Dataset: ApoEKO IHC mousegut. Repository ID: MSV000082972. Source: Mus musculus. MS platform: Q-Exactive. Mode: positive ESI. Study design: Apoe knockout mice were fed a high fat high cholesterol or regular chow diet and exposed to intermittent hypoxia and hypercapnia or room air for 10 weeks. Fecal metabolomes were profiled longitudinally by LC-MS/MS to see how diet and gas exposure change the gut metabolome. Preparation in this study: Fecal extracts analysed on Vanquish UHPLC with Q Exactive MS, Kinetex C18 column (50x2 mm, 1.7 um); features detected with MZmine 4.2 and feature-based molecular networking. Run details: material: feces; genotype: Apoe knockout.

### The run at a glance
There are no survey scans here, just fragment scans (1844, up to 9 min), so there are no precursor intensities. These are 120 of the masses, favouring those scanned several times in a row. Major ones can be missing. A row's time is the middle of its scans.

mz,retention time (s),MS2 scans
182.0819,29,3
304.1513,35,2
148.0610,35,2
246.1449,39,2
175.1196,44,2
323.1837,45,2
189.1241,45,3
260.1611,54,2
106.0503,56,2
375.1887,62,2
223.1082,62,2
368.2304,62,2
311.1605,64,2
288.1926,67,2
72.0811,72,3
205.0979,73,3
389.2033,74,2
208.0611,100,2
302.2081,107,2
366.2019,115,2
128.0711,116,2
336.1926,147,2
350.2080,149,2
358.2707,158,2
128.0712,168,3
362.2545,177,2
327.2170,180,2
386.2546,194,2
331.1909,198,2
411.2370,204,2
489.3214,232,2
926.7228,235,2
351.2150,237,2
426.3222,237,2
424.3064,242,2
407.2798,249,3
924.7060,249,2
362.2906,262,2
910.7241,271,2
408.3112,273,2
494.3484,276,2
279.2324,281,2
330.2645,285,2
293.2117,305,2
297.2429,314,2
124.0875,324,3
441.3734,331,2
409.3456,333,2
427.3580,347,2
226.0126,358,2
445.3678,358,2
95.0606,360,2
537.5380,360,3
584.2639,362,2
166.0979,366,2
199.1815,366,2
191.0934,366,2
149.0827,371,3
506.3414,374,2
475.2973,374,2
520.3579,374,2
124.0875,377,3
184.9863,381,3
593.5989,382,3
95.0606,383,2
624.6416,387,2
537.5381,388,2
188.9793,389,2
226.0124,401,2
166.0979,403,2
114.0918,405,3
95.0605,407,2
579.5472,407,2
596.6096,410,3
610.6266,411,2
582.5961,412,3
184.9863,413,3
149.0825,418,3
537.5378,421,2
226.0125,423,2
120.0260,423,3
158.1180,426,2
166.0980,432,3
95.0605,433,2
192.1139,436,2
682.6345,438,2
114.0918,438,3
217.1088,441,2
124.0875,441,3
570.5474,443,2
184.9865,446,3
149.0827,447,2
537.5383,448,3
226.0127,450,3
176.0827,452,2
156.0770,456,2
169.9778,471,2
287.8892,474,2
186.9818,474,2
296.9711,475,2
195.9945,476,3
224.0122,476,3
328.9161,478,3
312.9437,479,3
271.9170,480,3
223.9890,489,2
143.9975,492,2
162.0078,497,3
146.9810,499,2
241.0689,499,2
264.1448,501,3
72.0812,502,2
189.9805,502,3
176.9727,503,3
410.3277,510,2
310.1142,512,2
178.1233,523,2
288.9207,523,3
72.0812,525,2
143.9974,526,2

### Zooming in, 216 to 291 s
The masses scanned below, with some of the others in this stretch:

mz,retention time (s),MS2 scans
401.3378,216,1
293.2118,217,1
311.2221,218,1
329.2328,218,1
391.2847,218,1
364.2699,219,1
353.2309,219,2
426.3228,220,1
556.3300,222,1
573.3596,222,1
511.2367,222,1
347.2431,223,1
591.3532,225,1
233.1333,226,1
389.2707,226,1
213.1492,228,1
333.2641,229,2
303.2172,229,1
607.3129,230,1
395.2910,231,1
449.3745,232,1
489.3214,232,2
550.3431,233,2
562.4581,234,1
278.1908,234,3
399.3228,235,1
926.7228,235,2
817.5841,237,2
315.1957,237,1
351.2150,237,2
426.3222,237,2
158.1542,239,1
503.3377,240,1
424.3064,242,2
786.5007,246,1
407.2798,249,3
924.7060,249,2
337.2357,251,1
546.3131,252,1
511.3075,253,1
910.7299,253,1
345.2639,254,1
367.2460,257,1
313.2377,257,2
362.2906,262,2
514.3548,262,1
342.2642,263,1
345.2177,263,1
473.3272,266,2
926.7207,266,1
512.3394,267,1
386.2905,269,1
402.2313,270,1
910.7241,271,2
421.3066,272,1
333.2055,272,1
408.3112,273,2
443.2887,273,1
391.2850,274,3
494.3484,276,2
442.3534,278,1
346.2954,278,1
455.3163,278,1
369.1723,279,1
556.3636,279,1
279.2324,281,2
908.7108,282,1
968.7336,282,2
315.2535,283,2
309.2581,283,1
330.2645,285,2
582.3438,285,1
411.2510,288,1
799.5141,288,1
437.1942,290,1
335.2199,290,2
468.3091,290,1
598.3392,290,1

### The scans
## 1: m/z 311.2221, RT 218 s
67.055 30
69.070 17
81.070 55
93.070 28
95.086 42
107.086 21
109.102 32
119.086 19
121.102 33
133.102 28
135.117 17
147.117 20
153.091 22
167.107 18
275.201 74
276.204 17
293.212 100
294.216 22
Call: The ion is C18H31O4+. Estimated probability 1.00. Likely class: Fatty Acyls.
Peak assignments: 67.055 = C5H7+; 69.070 = C5H9+; 81.070 = C6H9+; 93.070 = C7H9+; 95.086 = C7H11+; 107.086 = C8H11+; 109.102 = C8H13+; 119.086 = C9H11+; 121.102 = C9H13+; 133.102 = C10H13+; 135.117 = C10H15+; 147.117 = C11H15+; 153.091 = C9H13O2+; 167.107 = C10H15O2+; 275.201 = C18H27O2+ loss of 2 H2O; 293.212 = C18H29O3+ loss of H2O

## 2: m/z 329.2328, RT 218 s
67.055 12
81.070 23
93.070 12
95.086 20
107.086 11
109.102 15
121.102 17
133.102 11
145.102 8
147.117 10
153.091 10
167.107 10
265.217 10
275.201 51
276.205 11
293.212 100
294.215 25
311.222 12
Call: The ion is C18H33O5+. Estimated probability 1.00. Likely class: Fatty Acyls.
Peak assignments: 67.055 = C5H7+; 81.070 = C6H9+; 93.070 = C7H9+; 95.086 = C7H11+; 107.086 = C8H11+; 109.102 = C8H13+; 121.102 = C9H13+; 133.102 = C10H13+; 145.102 = C11H13+; 147.117 = C11H15+; 153.091 = C9H13O2+; 167.107 = C10H15O2+; 265.217 = C17H29O2+ loss of CH2O2 + H2O; 275.201 = C18H27O2+ loss of 3 H2O; 293.212 = C18H29O3+ loss of 2 H2O; 311.222 = C18H31O4+ loss of H2O

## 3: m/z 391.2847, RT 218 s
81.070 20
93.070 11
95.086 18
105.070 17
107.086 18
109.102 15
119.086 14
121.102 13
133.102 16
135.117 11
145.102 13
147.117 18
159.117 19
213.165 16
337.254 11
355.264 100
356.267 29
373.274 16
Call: C24H39O4+; most likely C24H38O4 as [M+H]+. No structure assigned. Estimated probability 0.80. Likely class: Steroids and steroid derivatives.
Peak assignments: 81.070 = C6H9+; 93.070 = C7H9+; 95.086 = C7H11+; 105.070 = C8H9+; 107.086 = C8H11+; 109.102 = C8H13+; 119.086 = C9H11+; 121.102 = C9H13+; 133.102 = C10H13+; 135.117 = C10H15+; 145.102 = C11H13+; 147.117 = C11H15+; 159.117 = C12H15+; 213.165 = C16H21+; 337.254 = C24H33O+ loss of 3 H2O; 355.264 = C24H35O2+ loss of 2 H2O; 373.274 = C24H37O3+ loss of H2O
Ranked candidates for C24H38O4 [M+H]+: 3beta,6beta-Dihydroxychol-4-en-24-oic Acid, CC(CCC(=O)O)C1CCC2C3CC(O)C4=CC(O)CCC4(C)C3CCC12C, p=6%; 3beta,7beta-Dihydroxychol-5-en-24-oic Acid, CC(CCC(=O)O)C1CCC2C3C(O)C=C4CC(O)CCC4(C)C3CCC12C, p=6%; other, p=88%

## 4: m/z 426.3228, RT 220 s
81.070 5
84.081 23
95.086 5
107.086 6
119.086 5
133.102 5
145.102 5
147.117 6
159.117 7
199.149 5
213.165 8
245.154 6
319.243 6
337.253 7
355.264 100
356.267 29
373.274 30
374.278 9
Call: The ion is C24H44NO5+. Estimated probability 1.00. Likely class: Steroids and steroid derivatives.
Peak assignments: 81.070 = C6H9+; 95.086 = C7H11+; 107.086 = C8H11+; 119.086 = C9H11+; 133.102 = C10H13+; 145.102 = C11H13+; 147.117 = C11H15+; 159.117 = C12H15+; 199.149 = C15H19+; 213.165 = C16H21+; 337.253 = C24H33O+; 355.264 = C24H35O2+; 373.274 = C24H37O3+ loss of 2 H2O + NH3

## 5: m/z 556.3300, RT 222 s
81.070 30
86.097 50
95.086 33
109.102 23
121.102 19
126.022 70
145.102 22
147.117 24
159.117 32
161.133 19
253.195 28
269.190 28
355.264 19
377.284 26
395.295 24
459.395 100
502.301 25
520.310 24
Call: C29H50NO7S+; most likely C29H49NO7S as [M+H]+. No structure assigned. Estimated probability 0.71. Likely class: Steroids and steroid derivatives.
Peak assignments: 81.070 = C6H9+; 86.097 = C5H12N+; 95.086 = C7H11+; 109.102 = C8H13+; 121.102 = C9H13+; 126.022 = C2H8NO3S+; 145.102 = C11H13+; 147.117 = C11H15+; 159.117 = C12H15+; 161.133 = C12H17+; 253.195 = C19H25+; 269.190 = C19H25O+; 355.264 = C24H35O2+; 377.284 = C27H37O+; 395.295 = C27H39O2+; 502.301 = C29H44NO4S+ loss of 3 H2O; 520.310 = C29H46NO5S+ loss of 2 H2O

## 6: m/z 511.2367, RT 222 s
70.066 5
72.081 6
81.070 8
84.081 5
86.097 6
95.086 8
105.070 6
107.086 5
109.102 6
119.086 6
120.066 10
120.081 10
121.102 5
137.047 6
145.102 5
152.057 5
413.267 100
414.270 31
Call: By mass alone: 137.047 C5H5N4O+, 120.081 C8H10N+, 120.066 C4H10NO3+, 119.086 C9H11+, 109.102 C8H13+, 105.070 C8H9+, 95.086 C7H11+, 86.097 C5H12N+, 81.070 C6H9+, 72.081 C4H10N+, 70.066 C4H8N+. Formula: undetermined. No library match.

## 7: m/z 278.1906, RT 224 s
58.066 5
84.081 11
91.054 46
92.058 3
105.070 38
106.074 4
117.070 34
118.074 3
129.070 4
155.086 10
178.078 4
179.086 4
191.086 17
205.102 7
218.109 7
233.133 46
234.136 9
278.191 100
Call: C20H23N, seen as [M+H]+. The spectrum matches Amitriptyline, CN(C)CCC=C1c2ccccc2CCc2ccccc21 (MSI level 2). Isomers are not excluded. Belongs to Benzenoids / Dibenzocycloheptenes.
Peak assignments: 58.066 = C3H8N+ dimethyliminium; 84.081 = C5H10N+; 91.054 = C7H7+ benzyl/tropylium; 105.070 = C8H9+; 117.070 = C9H9+; 129.070 = C10H9+; 155.086 = C12H11+; 179.086 = C14H11+ loss of C6H13N; 191.086 = C15H11+ loss of C5H13N; 205.102 = C16H13+ (*C=C1c2ccccc2CCc2ccccc21); 218.109 = C17H14+•; 233.133 = C18H17+ loss of C2H7N; 278.191 = C20H24N+ precursor

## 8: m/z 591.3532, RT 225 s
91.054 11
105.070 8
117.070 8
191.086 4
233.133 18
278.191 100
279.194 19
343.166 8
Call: By mass alone: 117.070 C9H9+, 105.070 C8H9+, 91.054 C7H7+. Formula: undetermined. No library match.

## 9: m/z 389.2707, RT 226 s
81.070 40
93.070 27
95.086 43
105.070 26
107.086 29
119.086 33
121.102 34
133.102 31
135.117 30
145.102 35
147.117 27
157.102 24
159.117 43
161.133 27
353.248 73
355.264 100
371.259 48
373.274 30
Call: The ion is C24H37O4+. Estimated probability 1.00. Likely class: Steroids and steroid derivatives.
Peak assignments: 81.070 = C6H9+; 93.070 = C7H9+; 95.086 = C7H11+; 105.070 = C8H9+; 107.086 = C8H11+; 119.086 = C9H11+; 121.102 = C9H13+; 133.102 = C10H13+; 135.117 = C10H15+; 145.102 = C11H13+; 147.117 = C11H15+; 157.102 = C12H13+; 159.117 = C12H15+; 161.133 = C12H17+; 353.248 = C24H33O2+ loss of 2 H2O; 371.259 = C24H35O3+ loss of H2O

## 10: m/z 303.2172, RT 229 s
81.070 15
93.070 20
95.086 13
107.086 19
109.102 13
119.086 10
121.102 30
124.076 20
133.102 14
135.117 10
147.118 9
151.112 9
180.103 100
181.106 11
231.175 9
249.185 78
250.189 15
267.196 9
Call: C16H31O5+; most likely C16H30O5 as [M+H]+. No structure assigned. Estimated probability 0.96. Likely class: Fatty Acyls.
Peak assignments: 81.070 = C6H9+; 93.070 = C7H9+; 95.086 = C7H11+; 107.086 = C8H11+; 109.102 = C8H13+; 119.086 = C9H11+; 121.102 = C9H13+; 133.102 = C10H13+; 135.117 = C10H15+; 147.118 = C11H15+; 151.112 = C10H15O+; 231.175 = C16H23O+; 249.185 = C16H25O2+ loss of 3 H2O; 267.196 = C16H27O3+ loss of 2 H2O

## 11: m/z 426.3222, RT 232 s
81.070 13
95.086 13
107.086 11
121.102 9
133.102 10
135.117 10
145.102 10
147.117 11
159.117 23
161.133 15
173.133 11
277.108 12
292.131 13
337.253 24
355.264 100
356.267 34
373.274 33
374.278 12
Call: cholic acid, CC(CCC(=O)O)C1CCC2C3C(O)CC4CC(O)CCC4(C)C3CC(O)C12C or a close isomer (C24H40O5, [M+NH4]+). Estimated probability 0.96. Likely class: Steroids and steroid derivatives.
Peak assignments: 81.070 = C6H9+; 95.086 = C7H11+; 107.086 = C8H11+; 121.102 = C9H13+; 133.102 = C10H13+; 135.117 = C10H15+; 145.102 = C11H13+; 147.117 = C11H15+; 159.117 = C12H15+; 161.133 = C12H17+; 173.133 = C13H17+; 337.253 = C24H33O+; 355.264 = C24H35O2+; 373.274 = C24H37O3+ loss of 2 H2O + NH3
Ranked candidates for C24H40O5 [M+NH4]+: cholic acid, CC(CCC(=O)O)C1CCC2C3C(O)CC4CC(O)CCC4(C)C3CC(O)C12C, p=44%; Muricholic acid, CC(CCC(=O)O)C1CCC2C3C(O)C(O)C4CC(O)CCC4(C)C3CCC12C, p=10%; CC(CCC(=O)O)C1C(O)CC2C3C(O)CC4CCCCC4(C)C3CC(O)C21C, p=7%; CC(CCC(=O)O)C1CC(O)C2C3CCC4CC(O)CCC4(C)C3C(O)CC12C, p=5%; 1,3,12-Trihydroxycholan-24-oic acid, CC(CCC(=O)O)C1CCC2C3CCC4CC(O)CC(O)C4(C)C3CC(O)C12C, p=4%; other, p=30%

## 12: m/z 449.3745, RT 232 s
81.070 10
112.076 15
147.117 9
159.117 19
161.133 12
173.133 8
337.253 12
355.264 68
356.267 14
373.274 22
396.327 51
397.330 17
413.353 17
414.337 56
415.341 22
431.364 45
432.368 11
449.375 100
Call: C27H49N2O3+; most likely C27H48N2O3 as [M+H]+. No structure assigned. Estimated probability 0.78. Likely class: Steroids and steroid derivatives.
Peak assignments: 81.070 = C6H9+; 112.076 = C6H10NO+; 147.117 = C11H15+; 159.117 = C12H15+; 161.133 = C12H17+; 173.133 = C13H17+; 396.327 = C27H42NO+ loss of 2 H2O + NH3; 413.353 = C27H45N2O+ loss of 2 H2O; 414.337 = C27H44NO2+ loss of H2O + NH3; 431.364 = C27H47N2O2+ loss of H2O; 449.375 = C27H49N2O3+ precursor
Ranked candidates for C27H48N2O3 [M+H]+: CC(CCC(=O)NCCCN)C1CCC2C3CCC4CC(O)CCC4(C)C3CC(O)C12C (in silico), p=5%; CC(CCC(=O)NCCCN)C1CCC2C3CC(O)C4CC(O)CCC4(C)C3CCC12C (in silico), p=5%; other, p=90%

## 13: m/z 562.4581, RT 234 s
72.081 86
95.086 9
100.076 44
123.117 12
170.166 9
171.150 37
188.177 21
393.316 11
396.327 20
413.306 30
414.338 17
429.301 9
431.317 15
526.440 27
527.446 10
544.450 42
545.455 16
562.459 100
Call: Likely N-acetyl-spermidine-CDCA, CC(=O)NCCCCNCCCNC(=O)CCC(C)C1CCC2C3C(O)CC4CC(O)CCC4(C)C3CCC12C or a close isomer (C33H59N3O4, [M+H]+). Estimated probability 0.90. Likely class: Steroids and steroid derivatives.
Peak assignments: 72.081 = C4H10N+; 95.086 = C7H11+; 100.076 = C5H10NO+; 123.117 = C9H15+; 170.166 = C9H20N3+; 171.150 = C9H19N2O+; 188.177 = C9H22N3O+; 414.338 = C27H44NO2+; 431.317 = C27H43O4+; 526.440 = C33H56N3O2+ loss of 2 H2O; 527.446 = C33H57N3O2+•; 544.450 = C33H58N3O3+ loss of H2O; 562.459 = C33H60N3O4+ precursor

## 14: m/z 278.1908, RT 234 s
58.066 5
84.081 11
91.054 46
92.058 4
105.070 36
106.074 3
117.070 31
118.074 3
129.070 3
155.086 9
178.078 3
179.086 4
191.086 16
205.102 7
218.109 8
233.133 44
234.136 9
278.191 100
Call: [M+H]+, C20H23N, CN(C)CCC=C1c2ccccc2CCc2ccccc21, Amitriptyline [level 2] No standard was run, so an isomer is possible. (Dibenzocycloheptenes).
Peak assignments: 58.066 = C3H8N+ dimethyliminium; 84.081 = C5H10N+; 91.054 = C7H7+ benzyl/tropylium; 105.070 = C8H9+; 117.070 = C9H9+; 129.070 = C10H9+; 155.086 = C12H11+; 179.086 = C14H11+ loss of C6H13N; 191.086 = C15H11+ loss of C5H13N; 205.102 = C16H13+ (*C=C1c2ccccc2CCc2ccccc21); 218.109 = C17H14+•; 233.133 = C18H17+ loss of C2H7N; 278.191 = C20H24N+ precursor

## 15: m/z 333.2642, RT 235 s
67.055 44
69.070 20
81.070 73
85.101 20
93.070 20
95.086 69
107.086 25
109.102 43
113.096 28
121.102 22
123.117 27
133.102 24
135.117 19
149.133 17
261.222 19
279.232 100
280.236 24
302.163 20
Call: C18H37O5+; most likely C18H36O5 as [M+H]+. No structure assigned. Estimated probability 0.97. Likely class: Fatty Acyls.
Peak assignments: 67.055 = C5H7+; 69.070 = C5H9+; 81.070 = C6H9+; 85.101 = C6H13+; 93.070 = C7H9+; 95.086 = C7H11+; 107.086 = C8H11+; 109.102 = C8H13+; 113.096 = C7H13O+; 121.102 = C9H13+; 123.117 = C9H15+; 133.102 = C10H13+; 135.117 = C10H15+; 149.133 = C11H17+; 261.222 = C18H29O+; 279.232 = C18H31O2+ loss of 3 H2O
Ranked candidates for C18H36O5 [M+H]+: CCCCCC(O)C(O)CC(O)CCCCCCCCC(=O)O (in silico), p=5%; 9,10,13-trihydroxystearic acid, CCCCCC(O)CCC(O)C(O)CCCCCCCC(=O)O, p=4%; 9,12,13-trihydroxyoctadecanoic acid, CCCCCC(O)C(O)CCC(O)CCCCCCCC(=O)O (in silico), p=3%; other, p=88%

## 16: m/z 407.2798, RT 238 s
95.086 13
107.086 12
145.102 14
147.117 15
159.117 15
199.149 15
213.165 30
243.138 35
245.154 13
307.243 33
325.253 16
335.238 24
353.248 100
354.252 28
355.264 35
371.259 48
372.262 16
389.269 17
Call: [M+H]+ of 3-alpha-7-beta-12-keto (C24H38O5); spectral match. CC(CCC(=O)O)C1CCC2C3C(O)CC4CC(O)CCC4(C)C3CC(=O)C12C No standard was run, so an isomer is possible. (Lipids and lipid-like molecules > Steroids and steroid derivatives).
Peak assignments: 95.086 = C7H11+; 107.086 = C8H11+; 145.102 = C11H13+; 147.117 = C11H15+; 159.117 = C12H15+; 199.149 = C15H19+; 213.165 = C16H21+; 245.154 = C16H21O2+; 307.243 = C23H31+; 325.253 = C23H33O+; 335.238 = C24H31O+; 353.248 = C24H33O2+ loss of 3 H2O; 371.259 = C24H35O3+ loss of 2 H2O; 389.269 = C24H37O4+ loss of H2O

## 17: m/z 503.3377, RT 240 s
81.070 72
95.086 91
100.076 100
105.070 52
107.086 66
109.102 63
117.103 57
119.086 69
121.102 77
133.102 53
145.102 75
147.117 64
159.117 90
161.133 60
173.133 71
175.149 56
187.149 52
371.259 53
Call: By mass alone: 173.133 C13H17+, 161.133 C12H17+, 159.117 C12H15+, 147.117 C11H15+, 145.102 C11H13+, 133.102 C10H13+, 121.102 C9H13+, 119.086 C9H11+, 117.103 C5H13N2O+, 109.102 C8H13+, 107.086 C8H11+, 105.070 C8H9+, 100.076 C5H10NO+, 95.086 C7H11+, 81.070 C6H9+. Formula: undetermined. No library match.

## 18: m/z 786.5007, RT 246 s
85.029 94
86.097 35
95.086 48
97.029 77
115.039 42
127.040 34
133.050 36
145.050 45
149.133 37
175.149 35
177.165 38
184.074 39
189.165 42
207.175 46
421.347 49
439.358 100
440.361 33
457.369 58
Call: By mass alone: 149.133 C11H17+, 145.050 C6H9O4+, 133.050 C5H9O4+, 127.040 C6H7O3+, 115.039 C5H7O3+, 97.029 C5H5O2+, 95.086 C7H11+, 86.097 C5H12N+, 85.029 C4H5O2+. Formula: undetermined. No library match.

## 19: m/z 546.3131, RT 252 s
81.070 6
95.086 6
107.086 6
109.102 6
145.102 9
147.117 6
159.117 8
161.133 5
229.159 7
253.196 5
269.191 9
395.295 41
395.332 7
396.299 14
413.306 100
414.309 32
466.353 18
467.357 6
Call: Ion formula probably C27H48NO8S+.

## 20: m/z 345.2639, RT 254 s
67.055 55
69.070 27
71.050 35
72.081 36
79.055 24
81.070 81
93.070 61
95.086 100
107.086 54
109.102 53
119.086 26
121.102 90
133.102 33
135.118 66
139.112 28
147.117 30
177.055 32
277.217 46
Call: By mass alone: 139.112 C9H15O+, 135.118 C10H15+, 133.102 C10H13+, 121.102 C9H13+, 119.086 C9H11+, 109.102 C8H13+, 107.086 C8H11+, 95.086 C7H11+, 93.070 C7H9+, 81.070 C6H9+, 79.055 C6H7+, 72.081 C4H10N+, 71.050 C4H7O+, 69.070 C5H9+, 67.055 C5H7+. Formula: undetermined. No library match.

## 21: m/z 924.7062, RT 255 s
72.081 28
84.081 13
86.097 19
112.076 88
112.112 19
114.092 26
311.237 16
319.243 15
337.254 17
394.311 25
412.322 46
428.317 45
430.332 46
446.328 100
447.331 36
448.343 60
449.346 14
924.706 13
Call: By mass alone: 114.092 C6H12NO+, 112.112 C7H14N+, 112.076 C6H10NO+, 86.097 C5H12N+, 84.081 C5H10N+, 72.081 C4H10N+. Formula: undetermined. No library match.

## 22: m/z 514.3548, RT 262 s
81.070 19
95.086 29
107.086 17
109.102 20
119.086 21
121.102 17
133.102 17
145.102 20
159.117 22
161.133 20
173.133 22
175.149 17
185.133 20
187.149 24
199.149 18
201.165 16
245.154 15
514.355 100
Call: Ion formula probably C31H48NO5+. Another ion of the same compound would help confirm this. Estimated probability 0.90.
Peak assignments: 81.070 = C6H9+; 95.086 = C7H11+; 107.086 = C8H11+; 109.102 = C8H13+; 119.086 = C9H11+; 121.102 = C9H13+; 133.102 = C10H13+; 145.102 = C11H13+; 159.117 = C12H15+; 161.133 = C12H17+; 173.133 = C13H17+; 175.149 = C13H19+; 185.133 = C14H17+; 187.149 = C14H19+; 199.149 = C15H19+; 201.165 = C15H21+; 245.154 = C16H21O2+; 514.355 = C31H48NO5+ precursor

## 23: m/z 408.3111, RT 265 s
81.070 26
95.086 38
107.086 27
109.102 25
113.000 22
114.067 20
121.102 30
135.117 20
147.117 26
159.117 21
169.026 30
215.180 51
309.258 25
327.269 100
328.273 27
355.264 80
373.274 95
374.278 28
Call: Likely 12-Ketolithocholic acid, CC(CCC(=O)O)C1CCC2C3CCC4CC(O)CCC4(C)C3CC(=O)C12C or a close isomer (C24H38O4, [M+NH4]+). Estimated probability 0.82. Likely class: Steroids and steroid derivatives.
Peak assignments: 81.070 = C6H9+; 95.086 = C7H11+; 107.086 = C8H11+; 109.102 = C8H13+; 121.102 = C9H13+; 135.117 = C10H15+; 147.117 = C11H15+; 159.117 = C12H15+; 215.180 = C16H23+; 309.258 = C23H33+; 327.269 = C23H35O+; 355.264 = C24H35O2+ loss of 2 H2O + NH3; 373.274 = C24H37O3+ loss of H2O + NH3
Ranked candidates for C24H38O4 [M+NH4]+: 12-Ketolithocholic acid, CC(CCC(=O)O)C1CCC2C3CCC4CC(O)CCC4(C)C3CC(=O)C12C, p=28%; 3a,7k-chenodeoxy-cholic-acid, CC(CCC(=O)O)C1CCC2C3C(=O)CC4CC(O)CCC4(C)C3CCC12C, p=13%; 3beta-Hydroxy-11-oxo-5beta-cholan-24-oic Acid, CC(CCC(=O)O)C1CCC2C3CCC4CC(O)CCC4(C)C3C(=O)CC12C, p=5%; 7beta-Hydroxy-12-oxo-5beta-cholan-24-oic Acid, CC(CCC(=O)O)C1CCC2C3C(O)CC4CCCCC4(C)C3CC(=O)C12C, p=4%; CC(CCC(=O)O)C1CCC2C3CC(=O)C4CC(O)CCC4(C)C3CCC12C, p=4%; other, p=46%

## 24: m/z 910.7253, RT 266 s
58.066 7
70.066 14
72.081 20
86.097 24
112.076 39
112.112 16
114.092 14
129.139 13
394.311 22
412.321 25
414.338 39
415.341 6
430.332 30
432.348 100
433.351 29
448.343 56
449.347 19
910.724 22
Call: By mass alone: 129.139 C7H17N2+, 114.092 C6H12NO+, 112.112 C7H14N+, 112.076 C6H10NO+, 86.097 C5H12N+, 72.081 C4H10N+, 70.066 C4H8N+, 58.066 C3H8N+. Formula: undetermined. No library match.

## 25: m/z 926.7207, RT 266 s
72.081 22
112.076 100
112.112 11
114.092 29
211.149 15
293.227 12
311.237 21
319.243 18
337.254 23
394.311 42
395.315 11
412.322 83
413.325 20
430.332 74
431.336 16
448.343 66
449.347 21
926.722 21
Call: Ion formula probably C55H96N3O8+. Estimated probability 0.56.
Peak assignments: 72.081 = C4H10N+; 112.076 = C6H10NO+; 112.112 = C7H14N+; 114.092 = C6H12NO+; 211.149 = C16H19+; 293.227 = C22H29+; 311.237 = C22H31O+; 319.243 = C24H31+; 337.254 = C24H33O+; 394.311 = C27H40NO+; 412.322 = C27H42NO2+; 430.332 = C27H44NO3+; 448.343 = C27H46NO4+; 926.722 = C55H96N3O8+ precursor
Ranked candidates for C55H95N3O8 [M+H]+: CC(CCC(=O)NCCCCNCCCNC(=O)CCC(C)C1CCC2C3C(O)CC4CC(O)CCC4(C)C3CC(O)C12C)C1CCC2C3C(O)CC4CC(O)CCC4(C)C3CC(O)C12C, p=45%; other, p=55%

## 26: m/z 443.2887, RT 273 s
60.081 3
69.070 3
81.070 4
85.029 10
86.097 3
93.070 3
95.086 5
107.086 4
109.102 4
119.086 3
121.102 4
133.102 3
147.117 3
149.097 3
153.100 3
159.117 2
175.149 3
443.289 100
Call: C24H40N2NaO4+; most likely C24H40N2O4 as [M+Na]+. No structure assigned. Another ion of the same compound would help confirm this. Estimated probability 0.77.
Peak assignments: 60.081 = C3H10N+; 69.070 = C5H9+; 81.070 = C6H9+; 85.029 = C4H5O2+; 86.097 = C5H12N+; 93.070 = C7H9+; 95.086 = C7H11+; 107.086 = C8H11+; 109.102 = C8H13+; 119.086 = C9H11+; 121.102 = C9H13+; 133.102 = C10H13+; 147.117 = C11H15+; 149.097 = C10H13O+; 153.100 = C6H14N2NaO+; 159.117 = C12H15+; 175.149 = C13H19+; 443.289 = C24H40N2NaO4+ precursor

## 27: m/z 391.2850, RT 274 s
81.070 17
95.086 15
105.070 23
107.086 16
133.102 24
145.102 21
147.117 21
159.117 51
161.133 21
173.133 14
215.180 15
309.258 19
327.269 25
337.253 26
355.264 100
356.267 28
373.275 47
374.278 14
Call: Likely cholic acid, CC(CCC(=O)O)C1CCC2C3C(O)CC4CC(O)CCC4(C)C3CC(O)C12C or a close isomer (C24H40O5, [M+H-H2O]+). Estimated probability 0.72. Likely class: Steroids and steroid derivatives.
Peak assignments: 81.070 = C6H9+; 95.086 = C7H11+; 105.070 = C8H9+; 107.086 = C8H11+; 133.102 = C10H13+; 145.102 = C11H13+; 147.117 = C11H15+; 159.117 = C12H15+; 161.133 = C12H17+; 173.133 = C13H17+; 215.180 = C16H23+; 309.258 = C23H33+; 327.269 = C23H35O+ loss of CH2O2 + H2O; 337.253 = C24H33O+ loss of 3 H2O; 355.264 = C24H35O2+ loss of 2 H2O; 373.275 = C24H37O3+ loss of H2O
Ranked candidates: cholic acid, CC(CCC(=O)O)C1CCC2C3C(O)CC4CC(O)CCC4(C)C3CC(O)C12C as [M+H-H2O]+, p=34%; CC(CCC(=O)O)C1CCC2C3CCC4CC(O)CCC4(C)C34OC4CC12C as [M+H]+, p=4%; 3beta-Hydroxy-11-oxo-5beta-cholan-24-oic Acid, CC(CCC(=O)O)C1CCC2C3CCC4CC(O)CCC4(C)C3C(=O)CC12C as [M+H]+, p=4%; CC(CCC(=O)O)C1CCC2C3C(O)CC4CC(O)CCC4(C)C3C(O)CC12C as [M+H-H2O]+, p=4%; 3alpha,12alpha,15alpha-Trihydroxy-5beta-cholan-24-oic Acid, CC(CCC(=O)O)C1CC(O)C2C3CCC4CC(O)CCC4(C)C3CC(O)C12C as [M+H-H2O]+, p=4%; other, p=50%

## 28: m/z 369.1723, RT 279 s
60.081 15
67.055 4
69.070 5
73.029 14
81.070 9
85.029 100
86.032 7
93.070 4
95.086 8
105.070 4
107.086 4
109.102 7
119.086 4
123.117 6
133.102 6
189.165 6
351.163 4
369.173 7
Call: By mass alone: 133.102 C10H13+, 123.117 C9H15+, 109.102 C8H13+, 95.086 C7H11+, 85.029 C4H5O2+, 81.070 C6H9+, 73.029 C3H5O2+, 69.070 C5H9+, 60.081 C3H10N+. Formula: undetermined. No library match.

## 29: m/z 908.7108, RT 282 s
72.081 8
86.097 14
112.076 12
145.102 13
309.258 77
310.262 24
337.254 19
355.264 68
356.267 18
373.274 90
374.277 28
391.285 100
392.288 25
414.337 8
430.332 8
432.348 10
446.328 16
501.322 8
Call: By mass alone: 145.102 C11H13+, 112.076 C6H10NO+, 86.097 C5H12N+, 72.081 C4H10N+. Formula: undetermined. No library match.

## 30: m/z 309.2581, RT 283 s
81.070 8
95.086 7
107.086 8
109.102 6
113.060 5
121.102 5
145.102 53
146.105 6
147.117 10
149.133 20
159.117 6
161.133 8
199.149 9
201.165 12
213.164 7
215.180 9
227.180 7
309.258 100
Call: Ion formula probably C23H33+. Estimated probability 0.58.
Peak assignments: 81.070 = C6H9+; 95.086 = C7H11+; 107.086 = C8H11+; 109.102 = C8H13+; 121.102 = C9H13+; 145.102 = C11H13+; 147.117 = C11H15+; 149.133 = C11H17+; 159.117 = C12H15+; 161.133 = C12H17+; 199.149 = C15H19+; 201.165 = C15H21+; 213.164 = C16H21+ loss of C7H12; 215.180 = C16H23+ loss of C7H10; 227.180 = C17H23+ loss of C6H10; 309.258 = C23H33+ precursor

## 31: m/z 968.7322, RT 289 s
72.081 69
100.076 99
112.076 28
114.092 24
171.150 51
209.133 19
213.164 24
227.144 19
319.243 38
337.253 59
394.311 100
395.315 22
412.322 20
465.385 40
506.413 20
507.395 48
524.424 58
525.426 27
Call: By mass alone: 171.150 C9H19N2O+, 114.092 C6H12NO+, 112.076 C6H10NO+, 100.076 C5H10NO+, 72.081 C4H10N+. Formula: undetermined. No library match.

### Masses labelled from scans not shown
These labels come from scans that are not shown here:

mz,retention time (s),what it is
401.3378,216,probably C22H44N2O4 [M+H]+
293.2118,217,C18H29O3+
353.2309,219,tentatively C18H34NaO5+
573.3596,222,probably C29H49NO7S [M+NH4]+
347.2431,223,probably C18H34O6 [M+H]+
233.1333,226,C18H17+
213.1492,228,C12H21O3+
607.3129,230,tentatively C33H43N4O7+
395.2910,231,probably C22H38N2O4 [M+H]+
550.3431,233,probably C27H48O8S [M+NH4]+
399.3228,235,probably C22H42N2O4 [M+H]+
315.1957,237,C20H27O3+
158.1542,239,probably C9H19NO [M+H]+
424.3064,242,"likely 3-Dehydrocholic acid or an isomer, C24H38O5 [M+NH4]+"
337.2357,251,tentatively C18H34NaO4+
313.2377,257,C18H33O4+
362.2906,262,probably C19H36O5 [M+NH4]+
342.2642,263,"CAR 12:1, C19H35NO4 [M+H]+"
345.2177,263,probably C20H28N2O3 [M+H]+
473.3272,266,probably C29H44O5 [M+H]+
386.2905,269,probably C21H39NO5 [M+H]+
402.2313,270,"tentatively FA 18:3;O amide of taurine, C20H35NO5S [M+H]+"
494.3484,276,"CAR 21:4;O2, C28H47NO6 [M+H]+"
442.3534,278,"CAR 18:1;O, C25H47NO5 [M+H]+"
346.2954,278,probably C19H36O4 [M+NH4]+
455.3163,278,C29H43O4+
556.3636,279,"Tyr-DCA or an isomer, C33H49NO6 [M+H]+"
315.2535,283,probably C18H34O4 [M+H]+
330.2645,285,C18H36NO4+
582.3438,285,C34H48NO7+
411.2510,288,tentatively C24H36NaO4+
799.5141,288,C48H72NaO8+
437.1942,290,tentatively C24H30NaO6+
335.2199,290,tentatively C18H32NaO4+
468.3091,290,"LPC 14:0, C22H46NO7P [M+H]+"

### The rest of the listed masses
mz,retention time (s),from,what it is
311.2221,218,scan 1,C18H31O4+
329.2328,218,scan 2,C18H33O5+
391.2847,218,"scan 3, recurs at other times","probably C24H38O4 [M+H]+ (perhaps background, or a peak's tail)"
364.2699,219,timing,probably [M+NH4]+ of the molecule that gives 347.2431 (C18H34O6)
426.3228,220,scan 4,C24H44NO5+
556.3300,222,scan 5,probably C29H49NO7S [M+H]+
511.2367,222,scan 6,unknown
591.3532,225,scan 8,unknown
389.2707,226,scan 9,C24H37O4+
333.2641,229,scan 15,probably C18H36O5 [M+H]+
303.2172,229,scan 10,probably C16H30O5 [M+H]+
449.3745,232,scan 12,probably C27H48N2O3 [M+H]+
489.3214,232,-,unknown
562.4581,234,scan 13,"likely N-acetyl-spermidine-CDCA or an isomer, C33H59N3O4 [M+H]+"
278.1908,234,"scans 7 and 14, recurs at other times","putatively Amitriptyline, C20H23N [M+H]+ (perhaps background, or a peak's tail)"
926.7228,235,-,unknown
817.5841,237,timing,probably [2M+H]+ of the molecule that gives 426.3222 (cholic acid or an isomer)
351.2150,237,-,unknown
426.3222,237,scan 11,"cholic acid or an isomer, C24H40O5 [M+NH4]+"
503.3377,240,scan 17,unknown
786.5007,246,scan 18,unknown
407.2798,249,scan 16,"putatively 3-alpha-7-beta-12-keto, C24H38O5 [M+H]+"
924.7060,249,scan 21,unknown
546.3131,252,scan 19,tentatively C27H48NO8S+
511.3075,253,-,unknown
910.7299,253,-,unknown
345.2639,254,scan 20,unknown
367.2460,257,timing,probably [M+Na]+ of the molecule that gives 362.2906 (C19H36O5)
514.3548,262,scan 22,tentatively C31H48NO5+
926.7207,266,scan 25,tentatively C55H96N3O8+
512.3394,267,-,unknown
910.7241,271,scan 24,unknown
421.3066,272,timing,probably [M+H]+ of the molecule that gives 443.2887 (C24H40N2O4)
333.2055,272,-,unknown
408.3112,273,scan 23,"likely 12-Ketolithocholic acid or an isomer, C24H38O4 [M+NH4]+"
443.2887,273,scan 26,probably C24H40N2O4 [M+Na]+
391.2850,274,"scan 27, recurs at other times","likely cholic acid or an isomer, C24H40O5 [M+H-H2O]+ (perhaps background, or a peak's tail)"
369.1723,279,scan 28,unknown
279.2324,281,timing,probably [M+H-2H2O]+ of the molecule that gives 315.2535 (C18H34O4)
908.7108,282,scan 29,unknown
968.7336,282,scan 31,unknown
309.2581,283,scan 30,tentatively C23H33+
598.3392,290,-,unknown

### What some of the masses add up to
- At 223 s, 2 masses probably come from one molecule, C18H34O6: 347.2431 [M+H]+ and 364.2699 [M+NH4]+.
- At 237 s, 2 masses probably come from one molecule, cholic acid or an isomer (C24H40O5): 426.3222 [M+NH4]+ and 817.5841 [2M+H]+.
- At 262 s, 2 masses probably come from one molecule, C19H36O5: 362.2906 [M+NH4]+ and 367.2460 [M+Na]+.
- At 273 s, 2 masses probably come from one molecule, C24H40N2O4: 443.2887 [M+Na]+ and 421.3066 [M+H]+.
- At 283 s, 2 masses probably come from one molecule, C18H34O4: 315.2535 [M+H]+ and 279.2324 [M+H-2H2O]+.